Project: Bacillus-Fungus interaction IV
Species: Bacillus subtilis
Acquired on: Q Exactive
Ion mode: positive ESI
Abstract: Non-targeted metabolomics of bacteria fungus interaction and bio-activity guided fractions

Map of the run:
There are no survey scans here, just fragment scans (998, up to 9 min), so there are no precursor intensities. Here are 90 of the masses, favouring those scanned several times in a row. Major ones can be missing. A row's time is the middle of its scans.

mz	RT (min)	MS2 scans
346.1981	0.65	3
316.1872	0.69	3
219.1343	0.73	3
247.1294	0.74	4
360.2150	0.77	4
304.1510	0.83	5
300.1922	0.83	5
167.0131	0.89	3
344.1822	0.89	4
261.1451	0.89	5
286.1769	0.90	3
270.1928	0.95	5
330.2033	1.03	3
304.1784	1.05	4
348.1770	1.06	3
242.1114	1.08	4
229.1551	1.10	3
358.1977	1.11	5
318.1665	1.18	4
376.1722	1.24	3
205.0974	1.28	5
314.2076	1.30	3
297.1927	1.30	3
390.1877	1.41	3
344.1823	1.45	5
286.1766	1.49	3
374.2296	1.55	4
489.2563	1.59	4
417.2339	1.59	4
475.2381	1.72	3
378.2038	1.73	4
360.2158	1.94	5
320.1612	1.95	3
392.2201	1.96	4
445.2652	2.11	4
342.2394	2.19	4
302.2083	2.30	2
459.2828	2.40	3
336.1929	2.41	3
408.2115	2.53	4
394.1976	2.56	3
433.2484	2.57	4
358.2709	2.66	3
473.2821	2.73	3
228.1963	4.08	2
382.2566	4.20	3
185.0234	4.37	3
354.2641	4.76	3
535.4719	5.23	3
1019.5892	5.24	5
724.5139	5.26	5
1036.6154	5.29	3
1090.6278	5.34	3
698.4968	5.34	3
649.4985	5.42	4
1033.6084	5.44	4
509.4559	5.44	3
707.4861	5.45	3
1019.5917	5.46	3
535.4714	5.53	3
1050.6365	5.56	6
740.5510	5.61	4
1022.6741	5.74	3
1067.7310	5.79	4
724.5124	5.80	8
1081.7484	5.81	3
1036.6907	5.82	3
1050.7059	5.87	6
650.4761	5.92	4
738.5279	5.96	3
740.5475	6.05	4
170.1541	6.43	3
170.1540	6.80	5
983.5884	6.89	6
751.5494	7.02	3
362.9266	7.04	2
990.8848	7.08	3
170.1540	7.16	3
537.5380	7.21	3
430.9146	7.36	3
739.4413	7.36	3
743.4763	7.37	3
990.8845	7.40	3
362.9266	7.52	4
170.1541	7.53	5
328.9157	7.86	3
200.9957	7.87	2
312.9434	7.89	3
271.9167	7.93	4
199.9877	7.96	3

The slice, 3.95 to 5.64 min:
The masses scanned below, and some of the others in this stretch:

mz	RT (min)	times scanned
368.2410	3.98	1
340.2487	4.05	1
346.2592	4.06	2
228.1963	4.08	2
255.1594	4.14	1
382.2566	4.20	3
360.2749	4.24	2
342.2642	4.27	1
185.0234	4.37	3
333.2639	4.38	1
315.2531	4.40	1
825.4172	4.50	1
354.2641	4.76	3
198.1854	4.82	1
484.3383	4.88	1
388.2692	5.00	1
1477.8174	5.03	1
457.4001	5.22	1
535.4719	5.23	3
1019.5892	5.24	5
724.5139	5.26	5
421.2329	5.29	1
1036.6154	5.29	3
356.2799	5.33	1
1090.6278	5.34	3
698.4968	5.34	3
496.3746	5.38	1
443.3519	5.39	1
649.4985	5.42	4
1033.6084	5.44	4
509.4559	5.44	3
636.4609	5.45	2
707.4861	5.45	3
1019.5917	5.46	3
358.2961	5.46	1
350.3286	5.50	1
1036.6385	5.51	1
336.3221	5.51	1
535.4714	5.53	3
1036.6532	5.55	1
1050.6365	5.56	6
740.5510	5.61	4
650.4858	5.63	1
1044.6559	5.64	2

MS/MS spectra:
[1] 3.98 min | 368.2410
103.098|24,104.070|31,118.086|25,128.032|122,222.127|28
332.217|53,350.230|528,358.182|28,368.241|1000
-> Losses from the precursor: H2O to 350.230. Best ion formula, uncertain: C18H35NNaO5+. Confidence 0.70.
Possible structures for C18H35NO5 [M+Na]+ (probability): CCCCCCCCCCCCC(O)CC(=O)NC(CO)C(=O)O (in silico) 0.10; not listed 0.90

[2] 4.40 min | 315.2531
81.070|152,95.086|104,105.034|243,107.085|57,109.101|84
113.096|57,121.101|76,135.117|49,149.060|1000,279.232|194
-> Losses from the precursor: 2 H2O to 279.232. Ion formula C18H35O4+; adduct and structure open.

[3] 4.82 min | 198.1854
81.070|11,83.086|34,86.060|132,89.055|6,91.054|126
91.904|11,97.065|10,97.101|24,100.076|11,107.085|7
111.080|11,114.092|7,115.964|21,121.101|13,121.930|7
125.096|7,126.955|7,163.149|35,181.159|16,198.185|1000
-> Losses from the precursor: NH3 to 181.159, H2O + NH3 to 163.149. Assigned product ions: 91.054 C7H7+, 86.060 C4H8NO+. A weak lead: FA 11:1 amide of methylamine, C12H23NO, [M+H]+. Confidence 0.50.

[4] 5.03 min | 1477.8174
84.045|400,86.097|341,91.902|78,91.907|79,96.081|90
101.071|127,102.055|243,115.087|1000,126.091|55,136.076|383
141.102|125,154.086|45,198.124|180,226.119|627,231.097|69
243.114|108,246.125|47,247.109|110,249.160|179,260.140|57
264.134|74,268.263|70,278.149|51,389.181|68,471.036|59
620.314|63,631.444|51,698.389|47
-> C73H113N12O20+; most likely C73H112N12O20 as [M+H]+. No structure assigned. Confidence 0.98. Likely class: Peptidomimetics.

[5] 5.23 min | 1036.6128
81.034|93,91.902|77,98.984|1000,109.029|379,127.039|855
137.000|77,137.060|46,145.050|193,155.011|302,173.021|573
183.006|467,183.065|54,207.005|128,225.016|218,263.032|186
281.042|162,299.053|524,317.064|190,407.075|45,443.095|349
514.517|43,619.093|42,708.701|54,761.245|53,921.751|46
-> By mass alone: 127.039 C6H7O3+, 109.029 C6H5O2+, 81.034 C5H5O+.

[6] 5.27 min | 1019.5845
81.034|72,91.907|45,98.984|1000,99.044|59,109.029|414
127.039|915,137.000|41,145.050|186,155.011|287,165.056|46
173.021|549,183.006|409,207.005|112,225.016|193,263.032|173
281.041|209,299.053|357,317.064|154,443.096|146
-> By mass alone: 127.039 C6H7O3+, 109.029 C6H5O2+, 99.044 C5H7O2+, 81.034 C5H5O+.

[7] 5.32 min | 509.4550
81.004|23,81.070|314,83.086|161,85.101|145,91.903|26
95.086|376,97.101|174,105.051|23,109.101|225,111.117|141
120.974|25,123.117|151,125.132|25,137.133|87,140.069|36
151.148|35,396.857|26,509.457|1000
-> Best ion formula, uncertain: C32H61O4+. Confidence 0.81.

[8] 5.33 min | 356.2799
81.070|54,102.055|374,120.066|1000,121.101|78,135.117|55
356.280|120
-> Likely the lipid FA 16:1 amide of threonine (C20H37NO4, [M+H]+). Confidence 0.72.

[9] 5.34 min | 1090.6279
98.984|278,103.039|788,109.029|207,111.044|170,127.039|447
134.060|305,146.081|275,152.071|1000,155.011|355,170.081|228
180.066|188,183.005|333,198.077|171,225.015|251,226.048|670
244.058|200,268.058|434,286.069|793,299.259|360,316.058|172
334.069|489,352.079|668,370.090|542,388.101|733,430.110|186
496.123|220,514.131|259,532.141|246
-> By mass alone: 152.071 C8H10NO2+, 146.081 C6H12NO3+, 127.039 C6H7O3+, 109.029 C6H5O2+, 103.039 C4H7O3+.

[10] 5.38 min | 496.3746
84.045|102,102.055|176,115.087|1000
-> Best ion formula, uncertain: C27H50N3O5+. Confidence 0.62.

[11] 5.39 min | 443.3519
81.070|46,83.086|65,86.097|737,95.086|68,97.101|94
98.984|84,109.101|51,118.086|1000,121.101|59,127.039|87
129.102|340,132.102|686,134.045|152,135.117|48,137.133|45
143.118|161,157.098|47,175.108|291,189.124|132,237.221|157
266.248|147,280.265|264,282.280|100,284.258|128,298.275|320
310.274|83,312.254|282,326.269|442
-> By mass alone: 143.118 C7H15N2O+, 132.102 C6H14NO2+, 129.102 C6H13N2O+, 118.086 C5H12NO2+, 86.097 C5H12N+. Often a marker: 86.097 (leucine or isoleucine immonium); isomers are possible.

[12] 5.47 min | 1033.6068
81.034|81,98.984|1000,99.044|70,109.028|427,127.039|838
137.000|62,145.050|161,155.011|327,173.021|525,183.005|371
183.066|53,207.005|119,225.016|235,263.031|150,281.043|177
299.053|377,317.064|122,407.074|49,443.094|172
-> By mass alone: 127.039 C6H7O3+, 109.028 C6H5O2+, 99.044 C5H7O2+, 81.034 C5H5O+.

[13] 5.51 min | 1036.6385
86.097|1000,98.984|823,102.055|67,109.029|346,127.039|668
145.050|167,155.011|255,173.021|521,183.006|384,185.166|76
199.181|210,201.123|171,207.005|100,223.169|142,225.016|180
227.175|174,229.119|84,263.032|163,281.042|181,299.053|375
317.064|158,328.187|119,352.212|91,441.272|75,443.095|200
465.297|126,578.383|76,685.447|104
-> By mass alone: 127.039 C6H7O3+, 109.029 C6H5O2+, 102.055 C4H8NO2+, 86.097 C5H12N+. Often a marker: 86.097 (leucine or isoleucine immonium); isomers are possible.

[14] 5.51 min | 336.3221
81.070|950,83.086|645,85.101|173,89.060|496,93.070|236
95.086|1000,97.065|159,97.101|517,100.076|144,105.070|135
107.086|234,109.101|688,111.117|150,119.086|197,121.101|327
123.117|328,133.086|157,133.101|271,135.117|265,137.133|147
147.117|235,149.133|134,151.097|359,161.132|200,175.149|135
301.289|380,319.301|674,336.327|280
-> By mass alone: 109.101 C8H13+, 97.101 C7H13+, 95.086 C7H11+, 83.086 C6H11+, 81.070 C6H9+.

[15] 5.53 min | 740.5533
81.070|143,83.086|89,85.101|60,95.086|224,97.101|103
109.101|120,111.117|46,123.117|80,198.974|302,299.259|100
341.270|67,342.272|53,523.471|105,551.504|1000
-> By mass alone: 109.101 C8H13+, 97.101 C7H13+, 95.086 C7H11+, 83.086 C6H11+, 81.070 C6H9+.

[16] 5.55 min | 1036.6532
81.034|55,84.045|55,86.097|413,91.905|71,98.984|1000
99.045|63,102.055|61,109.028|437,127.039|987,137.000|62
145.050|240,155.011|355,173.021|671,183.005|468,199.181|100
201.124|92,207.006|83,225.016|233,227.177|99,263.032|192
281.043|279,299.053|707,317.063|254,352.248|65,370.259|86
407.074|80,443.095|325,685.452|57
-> C52H90N7O14+; most likely C52H89N7O14 as [M+H]+. No structure assigned. This scan alone may not settle the call. Confidence 0.74.

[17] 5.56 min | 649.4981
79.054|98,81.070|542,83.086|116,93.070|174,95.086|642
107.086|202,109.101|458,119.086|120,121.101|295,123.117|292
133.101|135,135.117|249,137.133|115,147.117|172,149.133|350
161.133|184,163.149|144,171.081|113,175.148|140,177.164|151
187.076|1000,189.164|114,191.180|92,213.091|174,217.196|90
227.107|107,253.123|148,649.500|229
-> Assigned ions: 187.076 C12H11O2+, 149.133 C11H17+, 121.101 C9H13+, 109.101 C8H13+, 95.086 C7H11+, 81.070 C6H9+. [M+H]+ of C46H64O2; a weak lead is menaquinone-7, CC(C)=CCCC(C)=CCCC(C)=CCCC(C)=CCCC(C)=CCCC(C)=CCCC(C)=CCC1=C(C)C(=O)c2ccccc2C1=O or something close to it. Confidence 0.52. Likely class: Prenol lipids.
Possible structures for C46H64O2 [M+H]+ (probability): menaquinone-7, CC(C)=CCCC(C)=CCCC(C)=CCCC(C)=CCCC(C)=CCCC(C)=CCCC(C)=CCC1=C(C)C(=O)c2ccccc2C1=O 0.42; CC=C(CCC=C(C)CCC=C(C)CCC=C(C)CCC=C(C)CCC=C(C)CCC=C(C)C)CC1=C(C)C(=O)c2ccccc2C1=O 0.05; CC(C)=CCCC(C)=CCCC(C)=CCCC(C)=CC(CC=C(C)CCC=C(C)CCC=C(C)C)C1=C(C)C(=O)c2ccccc2C1=O 0.05; not listed 0.48

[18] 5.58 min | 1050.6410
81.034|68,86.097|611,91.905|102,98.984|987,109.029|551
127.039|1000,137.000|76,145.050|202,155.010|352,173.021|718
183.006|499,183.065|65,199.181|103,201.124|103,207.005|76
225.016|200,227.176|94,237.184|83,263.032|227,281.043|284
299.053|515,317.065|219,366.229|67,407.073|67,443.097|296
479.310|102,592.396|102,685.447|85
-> By mass alone: 145.050 C6H9O4+, 127.039 C6H7O3+, 109.029 C6H5O2+, 86.097 C5H12N+, 81.034 C5H5O+. Often a marker: 86.097 (leucine or isoleucine immonium); isomers are possible.

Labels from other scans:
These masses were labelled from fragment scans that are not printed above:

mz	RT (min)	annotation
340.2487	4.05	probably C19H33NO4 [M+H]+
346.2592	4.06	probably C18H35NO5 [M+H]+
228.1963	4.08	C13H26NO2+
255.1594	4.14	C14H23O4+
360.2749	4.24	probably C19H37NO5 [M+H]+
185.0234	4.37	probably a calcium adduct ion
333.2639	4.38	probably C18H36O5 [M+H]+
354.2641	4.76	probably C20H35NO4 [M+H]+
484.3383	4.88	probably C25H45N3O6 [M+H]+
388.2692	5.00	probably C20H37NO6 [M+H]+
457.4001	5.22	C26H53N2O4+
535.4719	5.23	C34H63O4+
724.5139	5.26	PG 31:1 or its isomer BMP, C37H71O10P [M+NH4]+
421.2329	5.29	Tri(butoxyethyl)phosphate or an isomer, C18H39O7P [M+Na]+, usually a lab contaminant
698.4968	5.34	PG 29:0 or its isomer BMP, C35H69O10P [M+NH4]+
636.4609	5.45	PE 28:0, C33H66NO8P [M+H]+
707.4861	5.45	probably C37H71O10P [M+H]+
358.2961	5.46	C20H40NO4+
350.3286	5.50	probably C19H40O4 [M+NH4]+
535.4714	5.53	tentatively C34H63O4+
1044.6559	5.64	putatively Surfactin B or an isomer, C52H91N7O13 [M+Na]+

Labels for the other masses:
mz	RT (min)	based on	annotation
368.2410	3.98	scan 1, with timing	probably [M+Na]+ of the molecule that gives 346.2592 (C18H35NO5)
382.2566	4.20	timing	probably [M+Na]+ of the molecule that gives 360.2749 (C19H37NO5)
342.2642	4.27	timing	probably [M+H-H2O]+ of the molecule that gives 360.2749 (C19H37NO5)
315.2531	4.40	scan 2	probably C18H35O4+
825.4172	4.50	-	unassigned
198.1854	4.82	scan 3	tentatively FA 11:1 amide of methylamine, C12H23NO [M+H]+
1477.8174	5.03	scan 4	probably C73H112N12O20 [M+H]+
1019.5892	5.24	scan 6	unassigned
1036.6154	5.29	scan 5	unassigned
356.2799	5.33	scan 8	likely FA 16:1 amide of threonine, C20H37NO4 [M+H]+
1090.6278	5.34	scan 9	unassigned
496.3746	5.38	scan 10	tentatively C27H50N3O5+
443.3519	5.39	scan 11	unassigned
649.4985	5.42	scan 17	tentatively menaquinone-7 or an isomer, C46H64O2 [M+H]+
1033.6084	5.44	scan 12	unassigned
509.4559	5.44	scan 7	tentatively C32H61O4+
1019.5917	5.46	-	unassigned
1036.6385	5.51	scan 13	unassigned
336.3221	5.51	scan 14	unassigned
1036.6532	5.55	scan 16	probably C52H89N7O14 [M+H]+
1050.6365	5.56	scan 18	unassigned
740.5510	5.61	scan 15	unassigned
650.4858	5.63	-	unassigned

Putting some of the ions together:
- At 4.06 min, 2 masses probably come from one molecule, C18H35NO5: 346.2592 [M+H]+ and 368.2410 [M+Na]+.
- At 4.24 min, 3 masses probably come from one molecule, C19H37NO5: 360.2749 [M+H]+, 382.2566 [M+Na]+ and 342.2642 [M+H-H2O]+.